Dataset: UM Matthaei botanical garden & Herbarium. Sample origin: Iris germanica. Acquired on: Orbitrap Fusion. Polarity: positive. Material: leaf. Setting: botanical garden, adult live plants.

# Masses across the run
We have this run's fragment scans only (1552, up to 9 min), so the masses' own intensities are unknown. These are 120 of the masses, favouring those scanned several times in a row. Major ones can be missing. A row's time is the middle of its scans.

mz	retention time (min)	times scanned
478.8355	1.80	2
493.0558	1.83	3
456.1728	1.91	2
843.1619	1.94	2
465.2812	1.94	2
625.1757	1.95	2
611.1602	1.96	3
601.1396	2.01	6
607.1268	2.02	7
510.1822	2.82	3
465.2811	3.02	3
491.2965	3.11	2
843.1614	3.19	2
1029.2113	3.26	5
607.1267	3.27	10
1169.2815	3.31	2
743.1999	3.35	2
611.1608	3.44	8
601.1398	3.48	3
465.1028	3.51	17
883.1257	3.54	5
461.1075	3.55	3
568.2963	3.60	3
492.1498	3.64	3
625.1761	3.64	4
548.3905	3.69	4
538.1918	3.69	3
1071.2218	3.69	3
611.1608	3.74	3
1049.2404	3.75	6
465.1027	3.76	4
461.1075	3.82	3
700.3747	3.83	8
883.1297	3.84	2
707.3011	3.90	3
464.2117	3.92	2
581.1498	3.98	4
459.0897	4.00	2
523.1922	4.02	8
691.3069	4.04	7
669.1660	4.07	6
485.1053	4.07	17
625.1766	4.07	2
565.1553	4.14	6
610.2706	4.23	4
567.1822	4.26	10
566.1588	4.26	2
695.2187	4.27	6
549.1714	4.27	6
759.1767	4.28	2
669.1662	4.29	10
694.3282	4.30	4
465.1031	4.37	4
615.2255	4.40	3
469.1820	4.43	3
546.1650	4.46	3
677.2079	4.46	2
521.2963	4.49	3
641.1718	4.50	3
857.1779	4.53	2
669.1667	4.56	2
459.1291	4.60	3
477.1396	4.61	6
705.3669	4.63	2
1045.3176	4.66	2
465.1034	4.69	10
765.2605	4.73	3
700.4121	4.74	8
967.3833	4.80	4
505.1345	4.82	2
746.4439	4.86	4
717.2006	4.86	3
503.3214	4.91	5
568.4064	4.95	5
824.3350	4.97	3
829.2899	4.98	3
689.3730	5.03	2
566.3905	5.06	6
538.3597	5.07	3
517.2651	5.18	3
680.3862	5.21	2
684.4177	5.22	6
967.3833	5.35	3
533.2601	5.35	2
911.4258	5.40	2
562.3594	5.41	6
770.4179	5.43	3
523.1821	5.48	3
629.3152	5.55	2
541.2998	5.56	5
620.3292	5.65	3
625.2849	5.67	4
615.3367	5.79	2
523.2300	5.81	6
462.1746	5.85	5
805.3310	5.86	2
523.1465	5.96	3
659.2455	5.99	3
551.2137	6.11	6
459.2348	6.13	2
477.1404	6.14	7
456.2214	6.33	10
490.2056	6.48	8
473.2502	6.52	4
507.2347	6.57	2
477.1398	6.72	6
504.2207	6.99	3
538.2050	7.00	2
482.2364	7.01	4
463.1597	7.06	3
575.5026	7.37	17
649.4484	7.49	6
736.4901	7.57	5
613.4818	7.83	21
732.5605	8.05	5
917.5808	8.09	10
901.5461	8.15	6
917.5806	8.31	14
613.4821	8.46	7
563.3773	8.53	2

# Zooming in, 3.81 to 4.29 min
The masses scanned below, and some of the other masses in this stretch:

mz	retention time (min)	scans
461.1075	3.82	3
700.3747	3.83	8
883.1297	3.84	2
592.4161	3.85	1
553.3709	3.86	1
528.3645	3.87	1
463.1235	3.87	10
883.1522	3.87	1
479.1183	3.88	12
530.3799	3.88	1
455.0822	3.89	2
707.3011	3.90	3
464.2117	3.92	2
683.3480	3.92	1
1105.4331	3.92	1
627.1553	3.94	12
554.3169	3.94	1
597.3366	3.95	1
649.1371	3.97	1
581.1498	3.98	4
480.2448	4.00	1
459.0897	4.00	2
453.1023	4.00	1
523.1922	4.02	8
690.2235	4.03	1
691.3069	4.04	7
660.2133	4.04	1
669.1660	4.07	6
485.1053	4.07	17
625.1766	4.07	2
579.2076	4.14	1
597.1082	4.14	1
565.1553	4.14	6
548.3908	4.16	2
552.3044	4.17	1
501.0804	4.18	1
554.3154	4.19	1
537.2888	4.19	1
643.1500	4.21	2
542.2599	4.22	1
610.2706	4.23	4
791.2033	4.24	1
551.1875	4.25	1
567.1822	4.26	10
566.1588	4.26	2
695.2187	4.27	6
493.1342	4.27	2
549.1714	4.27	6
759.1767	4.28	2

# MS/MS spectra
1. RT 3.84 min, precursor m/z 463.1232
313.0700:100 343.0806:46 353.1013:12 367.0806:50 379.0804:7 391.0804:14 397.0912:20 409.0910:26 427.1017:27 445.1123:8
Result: Ion formula C22H23O11+; adduct and structure open. (p = 1.00).
Peak formulas, by exact mass:
445.1123 C22H21O10+ loss of H2O
427.1017 C22H19O9+ loss of 2 H2O
409.0910 C22H17O8+ loss of 3 H2O
397.0912 C21H17O8+
391.0804 C22H15O7+
379.0804 C21H15O7+
367.0806 C20H15O7+
353.1013 C20H17O6+
343.0806 C18H15O7+
313.0700 C17H13O6+

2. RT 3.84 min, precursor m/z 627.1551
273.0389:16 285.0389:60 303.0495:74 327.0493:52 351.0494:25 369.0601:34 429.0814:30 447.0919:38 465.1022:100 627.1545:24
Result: Likely formula C27H30O17 ([M+H]+, ion C27H31O17+). (p = 0.95).
Peak formulas, by exact mass:
627.1545 C27H31O17+ (precursor)
465.1022 C21H21O12+
447.0919 C21H19O11+
429.0814 C21H17O10+
369.0601 C19H13O8+
327.0493 C17H11O7+
303.0495 C15H11O7+
285.0389 C15H9O6+
273.0389 C14H9O6+

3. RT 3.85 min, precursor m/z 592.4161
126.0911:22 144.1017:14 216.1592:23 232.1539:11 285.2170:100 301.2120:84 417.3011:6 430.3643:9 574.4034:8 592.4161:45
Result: Formula candidates: C29H58N3O9+, score 0.09.

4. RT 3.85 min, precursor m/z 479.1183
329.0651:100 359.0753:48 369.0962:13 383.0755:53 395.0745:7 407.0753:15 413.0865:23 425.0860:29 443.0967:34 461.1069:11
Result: Ion formula C22H23O12+; adduct and structure open. (p = 1.00).
Peak formulas, by exact mass:
461.1069 C22H21O11+ loss of H2O
443.0967 C22H19O10+ loss of 2 H2O
425.0860 C22H17O9+ loss of 3 H2O
413.0865 C21H17O9+
407.0753 C22H15O8+
395.0745 C21H15O8+
383.0755 C20H15O8+
369.0962 C20H17O7+
359.0753 C18H15O8+
329.0651 C17H13O7+

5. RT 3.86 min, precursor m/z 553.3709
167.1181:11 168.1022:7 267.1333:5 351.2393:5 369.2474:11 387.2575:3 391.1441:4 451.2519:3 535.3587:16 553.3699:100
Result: Likely formula C27H48N6O6 ([M+H]+, ion C27H49N6O6+). (p = 0.85).
Peak formulas, by exact mass:
553.3699 C27H49N6O6+ (precursor)
535.3587 C27H47N6O5+ loss of H2O
369.2474 C13H33N6O6+
351.2393 C18H31N4O3+
267.1333 C13H19N2O4+
168.1022 C9H14NO2+
167.1181 C9H15N2O+
Chance of each structure:
O=C1CCC(=O)NCCCCCNC(=O)CCC(=O)NCCCCCNC(=O)CCC(=O)NCCCCCN1 as [M+H]+ (in silico) 16%
NCCCCCNC(=O)CCC(=O)NCCCCCNC(=O)CCC(=O)NCCCCCNC(=O)CCC(=O)O as [M+H-H2O]+ 5%
something else 79%

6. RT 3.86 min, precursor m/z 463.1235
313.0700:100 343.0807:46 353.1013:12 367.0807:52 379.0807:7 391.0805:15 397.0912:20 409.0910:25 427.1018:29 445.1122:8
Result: Ion formula C22H23O11+; adduct and structure open. (p = 1.00).
Peak formulas, by exact mass:
445.1122 C22H21O10+ loss of H2O
427.1018 C22H19O9+ loss of 2 H2O
409.0910 C22H17O8+ loss of 3 H2O
397.0912 C21H17O8+
391.0805 C22H15O7+
379.0807 C21H15O7+
367.0807 C20H15O7+
353.1013 C20H17O6+
343.0807 C18H15O7+
313.0700 C17H13O6+

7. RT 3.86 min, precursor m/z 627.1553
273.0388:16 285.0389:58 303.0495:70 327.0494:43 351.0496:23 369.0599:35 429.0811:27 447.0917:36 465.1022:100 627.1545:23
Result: Likely formula C27H30O17 ([M+H]+, ion C27H31O17+). (p = 0.95). Class: Benzopyrans.
Peak formulas, by exact mass:
627.1545 C27H31O17+ (precursor)
465.1022 C21H21O12+
447.0917 C21H19O11+
429.0811 C21H17O10+
369.0599 C19H13O8+
327.0494 C17H11O7+
303.0495 C15H11O7+
285.0389 C15H9O6+
273.0388 C14H9O6+

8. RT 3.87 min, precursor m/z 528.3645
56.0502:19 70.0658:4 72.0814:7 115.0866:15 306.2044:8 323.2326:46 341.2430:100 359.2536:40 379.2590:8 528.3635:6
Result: Formula candidates: C27H50N3O7+, score 0.20. By mass alone: 115.0866 C5H11N2O+, 72.0814 C4H10N+, 56.0502 C3H6N+.

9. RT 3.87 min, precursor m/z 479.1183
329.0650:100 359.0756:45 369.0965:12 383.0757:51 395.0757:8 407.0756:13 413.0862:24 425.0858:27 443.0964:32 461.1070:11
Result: Ion formula C22H23O12+; adduct and structure open. (p = 1.00).
Peak formulas, by exact mass:
461.1070 C22H21O11+ loss of H2O
443.0964 C22H19O10+ loss of 2 H2O
425.0858 C22H17O9+ loss of 3 H2O
413.0862 C21H17O9+
407.0756 C22H15O8+
395.0757 C21H15O8+
383.0757 C20H15O8+
369.0965 C20H17O7+
359.0756 C18H15O8+
329.0650 C17H13O7+

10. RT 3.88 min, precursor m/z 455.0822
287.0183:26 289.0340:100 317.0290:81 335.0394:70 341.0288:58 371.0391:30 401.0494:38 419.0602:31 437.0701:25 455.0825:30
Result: Likely formula C19H18O13 ([M+H]+, ion C19H19O13+). (p = 0.95).
Peak formulas, by exact mass:
455.0825 C19H19O13+ (precursor)
437.0701 C19H17O12+ loss of H2O
419.0602 C19H15O11+ loss of 2 H2O
401.0494 C19H13O10+ loss of 3 H2O
371.0391 C18H11O9+
341.0288 C17H9O8+
335.0394 C15H11O9+
317.0290 C15H9O8+
289.0340 C14H9O7+

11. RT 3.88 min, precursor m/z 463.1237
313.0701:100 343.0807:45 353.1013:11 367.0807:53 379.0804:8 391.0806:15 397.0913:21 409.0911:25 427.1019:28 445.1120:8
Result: Ion formula C22H23O11+; adduct and structure open. (p = 1.00).
Peak formulas, by exact mass:
445.1120 C22H21O10+ loss of H2O
427.1019 C22H19O9+ loss of 2 H2O
409.0911 C22H17O8+ loss of 3 H2O
397.0913 C21H17O8+
391.0806 C22H15O7+
379.0804 C21H15O7+
367.0807 C20H15O7+
353.1013 C20H17O6+
343.0807 C18H15O7+
313.0701 C17H13O6+

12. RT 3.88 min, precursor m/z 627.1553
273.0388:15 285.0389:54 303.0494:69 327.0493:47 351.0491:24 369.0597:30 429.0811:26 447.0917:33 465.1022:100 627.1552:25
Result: Likely formula C27H30O17 ([M+H]+, ion C27H31O17+). (p = 0.95).
Peak formulas, by exact mass:
627.1552 C27H31O17+ (precursor)
465.1022 C21H21O12+
447.0917 C21H19O11+
429.0811 C21H17O10+
369.0597 C19H13O8+
327.0493 C17H11O7+
303.0494 C15H11O7+
285.0389 C15H9O6+
273.0388 C14H9O6+

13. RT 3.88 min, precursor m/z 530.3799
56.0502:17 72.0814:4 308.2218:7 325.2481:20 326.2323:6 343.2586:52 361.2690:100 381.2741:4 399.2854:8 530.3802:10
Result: Formula candidates: C27H52N3O7+, score 0.58. The first would be C27H51N3O7 as [M+H]+. If C27H52N3O7+: fragment formulas: 399.2854 C21H39N2O5+, 361.2690 C18H37N2O5+, 343.2586 C18H35N2O4+, 326.2323 C18H32NO4+, 325.2481 C18H33N2O3+, 308.2218 C18H30NO3+, 56.0502 C3H6N+.

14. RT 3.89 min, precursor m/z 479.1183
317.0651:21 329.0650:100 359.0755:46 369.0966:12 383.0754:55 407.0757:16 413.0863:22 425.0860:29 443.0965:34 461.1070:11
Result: Ion formula C22H23O12+; adduct and structure open. (p = 1.00). Class: Flavonoids.
Peak formulas, by exact mass:
461.1070 C22H21O11+ loss of H2O
443.0965 C22H19O10+ loss of 2 H2O
425.0860 C22H17O9+ loss of 3 H2O
413.0863 C21H17O9+
407.0757 C22H15O8+
383.0754 C20H15O8+
369.0966 C20H17O7+
359.0755 C18H15O8+
329.0650 C17H13O7+
317.0651 C16H13O7+

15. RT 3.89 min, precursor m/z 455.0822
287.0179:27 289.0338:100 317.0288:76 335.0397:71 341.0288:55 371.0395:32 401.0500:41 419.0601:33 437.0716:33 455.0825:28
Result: Likely formula C19H18O13 ([M+H]+, ion C19H19O13+). (p = 0.95).
Peak formulas, by exact mass:
455.0825 C19H19O13+ (precursor)
437.0716 C19H17O12+ loss of H2O
419.0601 C19H15O11+ loss of 2 H2O
401.0500 C19H13O10+ loss of 3 H2O
371.0395 C18H11O9+
341.0288 C17H9O8+
335.0397 C15H11O9+
317.0288 C15H9O8+
289.0338 C14H9O7+

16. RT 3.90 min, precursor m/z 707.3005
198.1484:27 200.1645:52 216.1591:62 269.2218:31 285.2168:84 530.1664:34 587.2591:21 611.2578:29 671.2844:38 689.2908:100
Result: Neutral losses: H2O to 689.2908.

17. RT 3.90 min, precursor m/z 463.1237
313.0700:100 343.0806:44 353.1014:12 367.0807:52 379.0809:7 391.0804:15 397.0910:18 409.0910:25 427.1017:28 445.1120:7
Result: Ion formula C22H23O11+; adduct and structure open. (p = 1.00).
Peak formulas, by exact mass:
445.1120 C22H21O10+ loss of H2O
427.1017 C22H19O9+ loss of 2 H2O
409.0910 C22H17O8+ loss of 3 H2O
397.0910 C21H17O8+
391.0804 C22H15O7+
379.0809 C21H15O7+
367.0807 C20H15O7+
353.1014 C20H17O6+
343.0806 C18H15O7+
313.0700 C17H13O6+

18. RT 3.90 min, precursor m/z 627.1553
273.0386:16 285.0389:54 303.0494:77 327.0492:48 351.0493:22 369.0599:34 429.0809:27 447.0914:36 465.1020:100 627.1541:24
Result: Likely formula C27H30O17 ([M+H]+, ion C27H31O17+). (p = 0.94).
Peak formulas, by exact mass:
627.1541 C27H31O17+ (precursor)
465.1020 C21H21O12+
447.0914 C21H19O11+
429.0809 C21H17O10+
369.0599 C19H13O8+
327.0492 C17H11O7+
303.0494 C15H11O7+
285.0389 C15H9O6+
273.0386 C14H9O6+

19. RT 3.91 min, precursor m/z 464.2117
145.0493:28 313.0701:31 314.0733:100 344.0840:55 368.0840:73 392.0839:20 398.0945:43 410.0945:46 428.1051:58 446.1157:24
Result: Ion formula C20H34NO11+; adduct and structure open. Some main peaks are unassigned, so the spectrum may be mixed.

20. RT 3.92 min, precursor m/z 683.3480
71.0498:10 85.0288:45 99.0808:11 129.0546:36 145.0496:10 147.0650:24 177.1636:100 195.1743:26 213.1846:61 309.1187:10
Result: Best ion formula, uncertain: C31H55O16+. (p = 0.81).
Peak formulas, by exact mass:
309.1187 C12H21O9+
213.1846 C13H25O2+
195.1743 C13H23O+
177.1636 C13H21+
147.0650 C6H11O4+
145.0496 C6H9O4+
129.0546 C6H9O3+
99.0808 C6H11O+
85.0288 C4H5O2+
71.0498 C4H7O+

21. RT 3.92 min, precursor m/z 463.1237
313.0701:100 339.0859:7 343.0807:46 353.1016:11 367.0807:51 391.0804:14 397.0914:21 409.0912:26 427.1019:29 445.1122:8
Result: Ion formula C22H23O11+; adduct and structure open. (p = 1.00).
Peak formulas, by exact mass:
445.1122 C22H21O10+ loss of H2O
427.1019 C22H19O9+ loss of 2 H2O
409.0912 C22H17O8+ loss of 3 H2O
397.0914 C21H17O8+
391.0804 C22H15O7+
367.0807 C20H15O7+
353.1016 C20H17O6+
343.0807 C18H15O7+
339.0859 C19H15O6+
313.0701 C17H13O6+

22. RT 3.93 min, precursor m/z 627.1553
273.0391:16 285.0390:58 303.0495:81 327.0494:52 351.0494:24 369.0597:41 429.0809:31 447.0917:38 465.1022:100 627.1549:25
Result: Ion formula C27H31O17+; adduct and structure open. (p = 1.00).
Peak formulas, by exact mass:
627.1549 C27H31O17+ (precursor)
465.1022 C21H21O12+
447.0917 C21H19O11+
429.0809 C21H17O10+
369.0597 C19H13O8+
327.0494 C17H11O7+
303.0495 C15H11O7+
285.0390 C15H9O6+
273.0391 C14H9O6+

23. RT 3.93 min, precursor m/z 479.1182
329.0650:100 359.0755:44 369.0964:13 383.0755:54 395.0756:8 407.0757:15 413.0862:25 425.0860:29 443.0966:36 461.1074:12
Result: Ion formula C22H23O12+; adduct and structure open. (p = 1.00). Class: Flavonoids.
Peak formulas, by exact mass:
461.1074 C22H21O11+ loss of H2O
443.0966 C22H19O10+ loss of 2 H2O
425.0860 C22H17O9+ loss of 3 H2O
413.0862 C21H17O9+
407.0757 C22H15O8+
395.0756 C21H15O8+
383.0755 C20H15O8+
369.0964 C20H17O7+
359.0755 C18H15O8+
329.0650 C17H13O7+

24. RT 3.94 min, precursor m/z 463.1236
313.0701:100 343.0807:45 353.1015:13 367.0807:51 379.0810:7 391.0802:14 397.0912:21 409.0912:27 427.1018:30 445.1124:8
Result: Ion formula C22H23O11+; adduct and structure open. (p = 1.00).
Peak formulas, by exact mass:
445.1124 C22H21O10+ loss of H2O
427.1018 C22H19O9+ loss of 2 H2O
409.0912 C22H17O8+ loss of 3 H2O
397.0912 C21H17O8+
391.0802 C22H15O7+
379.0810 C21H15O7+
367.0807 C20H15O7+
353.1015 C20H17O6+
343.0807 C18H15O7+
313.0701 C17H13O6+

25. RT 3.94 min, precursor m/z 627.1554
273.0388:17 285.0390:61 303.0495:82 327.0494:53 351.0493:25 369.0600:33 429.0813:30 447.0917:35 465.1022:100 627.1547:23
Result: Ion formula C27H31O17+; adduct and structure open. (p = 1.00).
Peak formulas, by exact mass:
627.1547 C27H31O17+ (precursor)
465.1022 C21H21O12+
447.0917 C21H19O11+
429.0813 C21H17O10+
369.0600 C19H13O8+
327.0494 C17H11O7+
303.0495 C15H11O7+
285.0390 C15H9O6+
273.0388 C14H9O6+

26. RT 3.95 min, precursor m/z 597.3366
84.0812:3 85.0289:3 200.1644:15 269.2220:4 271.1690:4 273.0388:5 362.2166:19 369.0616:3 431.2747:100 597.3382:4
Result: Formula candidates: C30H49N2O10+, score 0.08.

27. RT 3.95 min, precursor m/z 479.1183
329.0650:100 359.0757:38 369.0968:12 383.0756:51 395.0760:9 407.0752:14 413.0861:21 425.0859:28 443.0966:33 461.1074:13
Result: Ion formula C22H23O12+; adduct and structure open. (p = 1.00).
Peak formulas, by exact mass:
461.1074 C22H21O11+ loss of H2O
443.0966 C22H19O10+ loss of 2 H2O
425.0859 C22H17O9+ loss of 3 H2O
413.0861 C21H17O9+
407.0752 C22H15O8+
395.0760 C21H15O8+
383.0756 C20H15O8+
369.0968 C20H17O7+
359.0757 C18H15O8+
329.0650 C17H13O7+

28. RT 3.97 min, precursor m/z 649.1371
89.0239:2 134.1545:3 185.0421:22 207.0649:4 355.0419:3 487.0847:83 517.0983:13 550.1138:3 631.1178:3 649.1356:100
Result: [M+Na]+ of C27H30O17: Quercetin-3,4'-O-di-beta-glucoside, O=c1c(OC2OC(CO)C(O)C(O)C2O)c(-c2ccc(OC3OC(CO)C(O)C(O)C3O)c(O)c2)oc2cc(O)cc(O)c12, or an isomer much like it. (p = 0.95).
Peak formulas, by exact mass:
649.1356 C27H30NaO17+ (precursor)
487.0847 C21H20NaO12+
207.0649 C11H11O4+
185.0421 C6H10NaO5+

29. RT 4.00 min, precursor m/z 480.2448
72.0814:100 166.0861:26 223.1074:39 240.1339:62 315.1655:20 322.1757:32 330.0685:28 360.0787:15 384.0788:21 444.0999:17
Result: Likely formula C22H33N5O7 ([M+H]+, ion C22H34N5O7+). (p = 0.93).
Peak formulas, by exact mass:
322.1757 C16H24N3O4+
315.1655 C13H23N4O5+
240.1339 C11H18N3O3+
223.1074 C11H15N2O3+
166.0861 C9H12NO2+
72.0814 C4H10N+
Chance of each structure for C22H33N5O7 [M+H]+:
CC(N)C(=O)NC(CO)C(=O)NC(C(=O)NCC(=O)NC(Cc1ccccc1)C(=O)O)C(C)C (in silico) 13%
something else 87%

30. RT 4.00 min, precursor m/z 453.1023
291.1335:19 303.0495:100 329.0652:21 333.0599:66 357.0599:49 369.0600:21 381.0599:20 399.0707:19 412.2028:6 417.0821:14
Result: Likely formula C20H20O12 ([M+H]+, ion C20H21O12+). (p = 0.91).
Peak formulas, by exact mass:
417.0821 C20H17O10+ loss of 2 H2O
399.0707 C20H15O9+ loss of 3 H2O
381.0599 C20H13O8+
369.0600 C19H13O8+
357.0599 C18H13O8+
333.0599 C16H13O8+
329.0652 C17H13O7+
303.0495 C15H11O7+
Chance of each structure for C20H20O12 [M+H]+:
COc1cc2c(=O)c3c(O)c(C4OC(CO)C(O)C(O)C4O)c(O)cc3oc2c(O)c1O (in silico) 9%
COc1cc2c(=O)c3c(O)c(C4OC(CO)C(O)C(O)C4O)c(O)c(O)c3oc2cc1O (in silico) 5%
something else 86%

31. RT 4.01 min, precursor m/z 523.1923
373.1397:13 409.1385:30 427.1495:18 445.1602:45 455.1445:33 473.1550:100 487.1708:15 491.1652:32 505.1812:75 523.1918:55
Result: Formula candidates: C24H31N2O11+, score 0.67. If C24H31N2O11+: fragments: 505.1812 C24H29N2O10+, 491.1652 C23H27N2O10+, 487.1708 C24H27N2O9+, 473.1550 C23H25N2O9+, 455.1445 C23H23N2O8+, 445.1602 C22H25N2O8+, 427.1495 C22H23N2O7+, 409.1385 C22H21N2O6+, 373.1397 C19H21N2O6+. Neutral losses: H2O to 505.1812, CH4O to 491.1652, 2 H2O to 487.1708.

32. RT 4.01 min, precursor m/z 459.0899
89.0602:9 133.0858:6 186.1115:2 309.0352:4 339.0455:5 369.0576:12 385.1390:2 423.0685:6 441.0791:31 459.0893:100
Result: C20H20O11, [M+Na]+: Irisxanthone or an isomer (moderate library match). COc1c(O)ccc2c(=O)c3c(O)c(C4OC(CO)C(O)C(O)C4O)c(O)cc3oc12.
Peak formulas, by exact mass:
459.0893 C20H20NaO11+ (precursor)
441.0791 C20H18NaO10+ loss of H2O
369.0576 C17H14NaO8+ loss of C3H6O3
133.0858 C6H13O3+
89.0602 C4H9O2+

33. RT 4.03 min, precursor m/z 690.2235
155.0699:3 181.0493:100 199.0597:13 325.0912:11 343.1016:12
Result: Likely formula C29H36O18 ([M+NH4]+, ion C29H40NO18+). (p = 0.98).
Peak formulas, by exact mass:
343.1016 C15H19O9+
325.0912 C15H17O8+
199.0597 C9H11O5+
181.0493 C9H9O4+

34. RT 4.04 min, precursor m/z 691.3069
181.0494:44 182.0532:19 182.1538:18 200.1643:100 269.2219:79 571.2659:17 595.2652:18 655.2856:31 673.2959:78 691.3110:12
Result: Formula candidates: C34H47N2O13+, score 0.46. Neutral losses: H2O to 673.2959, 2 H2O to 655.2856.

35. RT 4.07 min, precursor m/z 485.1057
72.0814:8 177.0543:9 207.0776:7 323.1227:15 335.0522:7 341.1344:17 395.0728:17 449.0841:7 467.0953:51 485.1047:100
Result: [M+Na]+ of C22H22O11; a weak lead is Swertiajaponin, COc1cc2oc(-c3ccc(O)c(O)c3)cc(=O)c2c(O)c1C1OC(CO)C(O)C(O)C1O or something close to it. (p = 0.61).
Peak formulas, by exact mass:
485.1047 C22H22NaO11+ (precursor)
467.0953 C22H20NaO10+ loss of H2O
395.0728 C19H16NaO8+ loss of C3H6O3
335.0522 C17H12NaO6+
207.0776 C13H12NaO+
177.0543 C10H9O3+

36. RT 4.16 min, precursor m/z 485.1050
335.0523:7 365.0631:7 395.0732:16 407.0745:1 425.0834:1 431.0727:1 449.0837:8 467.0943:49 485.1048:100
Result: [M+Na]+ of C22H22O11; probably Isoscoparin, COc1cc(-c2cc(=O)c3c(O)c(C4OC(CO)C(O)C(O)C4O)c(O)cc3o2)ccc1O or a near isomer. (p = 0.79).
Peak formulas, by exact mass:
485.1048 C22H22NaO11+ (precursor)
467.0943 C22H20NaO10+ loss of H2O
395.0732 C19H16NaO8+ loss of C3H6O3
365.0631 C18H14NaO7+
335.0523 C17H12NaO6+
Chance of each structure for C22H22O11 [M+Na]+:
Isoscoparin, COc1cc(-c2cc(=O)c3c(O)c(C4OC(CO)C(O)C(O)C4O)c(O)cc3o2)ccc1O 9%
Swertiajaponin, COc1cc2oc(-c3ccc(O)c(O)c3)cc(=O)c2c(O)c1C1OC(CO)C(O)C(O)C1O 4%
something else 87%

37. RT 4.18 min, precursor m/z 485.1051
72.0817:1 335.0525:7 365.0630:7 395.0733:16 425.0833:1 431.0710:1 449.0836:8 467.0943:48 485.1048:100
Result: [M+Na]+ of C22H22O11; probably Isoscoparin, COc1cc(-c2cc(=O)c3c(O)c(C4OC(CO)C(O)C(O)C4O)c(O)cc3o2)ccc1O or a near isomer. (p = 0.79).
Peak formulas, by exact mass:
485.1048 C22H22NaO11+ (precursor)
467.0943 C22H20NaO10+ loss of H2O
395.0733 C19H16NaO8+ loss of C3H6O3
365.0630 C18H14NaO7+
335.0525 C17H12NaO6+
Chance of each structure for C22H22O11 [M+Na]+:
Isoscoparin, COc1cc(-c2cc(=O)c3c(O)c(C4OC(CO)C(O)C(O)C4O)c(O)cc3o2)ccc1O 9%
Swertiajaponin, COc1cc2oc(-c3ccc(O)c(O)c3)cc(=O)c2c(O)c1C1OC(CO)C(O)C(O)C1O 4%
something else 87%

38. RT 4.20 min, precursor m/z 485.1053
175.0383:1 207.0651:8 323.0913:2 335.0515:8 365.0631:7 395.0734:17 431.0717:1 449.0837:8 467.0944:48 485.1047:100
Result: [M+Na]+ of C22H22O11; probably Isoscoparin, COc1cc(-c2cc(=O)c3c(O)c(C4OC(CO)C(O)C(O)C4O)c(O)cc3o2)ccc1O or a near isomer. (p = 0.78).
Peak formulas, by exact mass:
485.1047 C22H22NaO11+ (precursor)
467.0944 C22H20NaO10+ loss of H2O
395.0734 C19H16NaO8+ loss of C3H6O3
365.0631 C18H14NaO7+
335.0515 C17H12NaO6+
207.0651 C11H11O4+
Chance of each structure for C22H22O11 [M+Na]+:
Isoscoparin, COc1cc(-c2cc(=O)c3c(O)c(C4OC(CO)C(O)C(O)C4O)c(O)cc3o2)ccc1O 9%
Swertiajaponin, COc1cc2oc(-c3ccc(O)c(O)c3)cc(=O)c2c(O)c1C1OC(CO)C(O)C(O)C1O 4%
something else 87%

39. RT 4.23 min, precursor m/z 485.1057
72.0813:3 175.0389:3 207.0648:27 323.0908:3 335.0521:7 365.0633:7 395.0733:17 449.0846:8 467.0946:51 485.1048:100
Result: [M+Na]+ of C22H22O11; probably Isoscoparin, COc1cc(-c2cc(=O)c3c(O)c(C4OC(CO)C(O)C(O)C4O)c(O)cc3o2)ccc1O or a near isomer. (p = 0.75).
Peak formulas, by exact mass:
485.1048 C22H22NaO11+ (precursor)
467.0946 C22H20NaO10+ loss of H2O
395.0733 C19H16NaO8+ loss of C3H6O3
365.0633 C18H14NaO7+
335.0521 C17H12NaO6+
207.0648 C11H11O4+
175.0389 C10H7O3+
Chance of each structure for C22H22O11 [M+Na]+:
Isoscoparin, COc1cc(-c2cc(=O)c3c(O)c(C4OC(CO)C(O)C(O)C4O)c(O)cc3o2)ccc1O 9%
Swertiajaponin, COc1cc2oc(-c3ccc(O)c(O)c3)cc(=O)c2c(O)c1C1OC(CO)C(O)C(O)C1O 4%
something else 87%

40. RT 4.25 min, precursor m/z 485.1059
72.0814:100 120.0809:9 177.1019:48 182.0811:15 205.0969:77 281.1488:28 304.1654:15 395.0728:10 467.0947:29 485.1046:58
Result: Ion formula C22H22NaO11+; adduct and structure open. A better scan would help confirm this.

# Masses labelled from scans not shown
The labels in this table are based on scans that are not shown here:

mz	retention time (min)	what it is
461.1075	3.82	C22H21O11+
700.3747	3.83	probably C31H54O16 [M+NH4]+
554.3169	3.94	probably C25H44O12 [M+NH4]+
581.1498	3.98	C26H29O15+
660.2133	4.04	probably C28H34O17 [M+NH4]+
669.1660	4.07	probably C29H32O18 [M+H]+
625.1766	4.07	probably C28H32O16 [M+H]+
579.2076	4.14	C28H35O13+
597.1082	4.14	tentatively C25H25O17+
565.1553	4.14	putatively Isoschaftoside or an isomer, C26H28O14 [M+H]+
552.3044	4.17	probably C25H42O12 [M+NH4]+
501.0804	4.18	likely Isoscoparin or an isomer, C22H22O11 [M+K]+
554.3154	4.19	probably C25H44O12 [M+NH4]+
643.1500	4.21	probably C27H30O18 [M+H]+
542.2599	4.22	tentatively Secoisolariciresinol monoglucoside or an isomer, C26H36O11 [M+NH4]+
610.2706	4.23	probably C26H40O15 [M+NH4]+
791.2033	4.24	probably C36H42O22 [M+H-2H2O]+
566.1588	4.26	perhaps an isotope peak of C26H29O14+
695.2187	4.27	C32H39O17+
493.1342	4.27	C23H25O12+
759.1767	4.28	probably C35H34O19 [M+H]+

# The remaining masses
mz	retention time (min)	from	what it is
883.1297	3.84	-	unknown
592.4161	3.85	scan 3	unknown
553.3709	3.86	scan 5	probably C27H48N6O6 [M+H]+
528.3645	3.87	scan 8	unknown
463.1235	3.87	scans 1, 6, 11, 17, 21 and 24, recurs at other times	C22H23O11+ (perhaps background, or a peak's tail)
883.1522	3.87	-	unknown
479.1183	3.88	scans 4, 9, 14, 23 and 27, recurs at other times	C22H23O12+ (perhaps background, or a peak's tail)
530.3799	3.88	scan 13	unknown
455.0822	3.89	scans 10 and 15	probably C19H18O13 [M+H]+
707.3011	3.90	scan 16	unknown
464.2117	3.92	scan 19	probably C20H34NO11+ (the spectrum may be mixed)
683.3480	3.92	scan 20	tentatively C31H55O16+
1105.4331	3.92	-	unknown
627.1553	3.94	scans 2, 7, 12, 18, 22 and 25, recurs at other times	probably C27H30O17 [M+H]+ (perhaps background, or a peak's tail)
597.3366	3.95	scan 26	unknown
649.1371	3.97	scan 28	Quercetin-3,4'-O-di-beta-glucoside or an isomer, C27H30O17 [M+Na]+
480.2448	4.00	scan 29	probably C22H33N5O7 [M+H]+
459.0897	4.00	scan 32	tentatively Irisxanthone or an isomer, C20H20O11 [M+Na]+
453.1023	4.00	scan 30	probably C20H20O12 [M+H]+
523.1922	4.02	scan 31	unknown
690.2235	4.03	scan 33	probably C29H36O18 [M+NH4]+
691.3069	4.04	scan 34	unknown
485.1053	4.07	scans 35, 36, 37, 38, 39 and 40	likely Isoscoparin or an isomer, C22H22O11 [M+Na]+
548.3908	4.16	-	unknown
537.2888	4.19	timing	probably [M+H]+ of the molecule that gives 554.3154 (C25H44O12)
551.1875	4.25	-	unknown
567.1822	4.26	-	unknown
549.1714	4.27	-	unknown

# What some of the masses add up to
- At 4.19 min, 2 masses probably come from one molecule, C25H44O12: 554.3154 [M+NH4]+ and 537.2888 [M+H]+.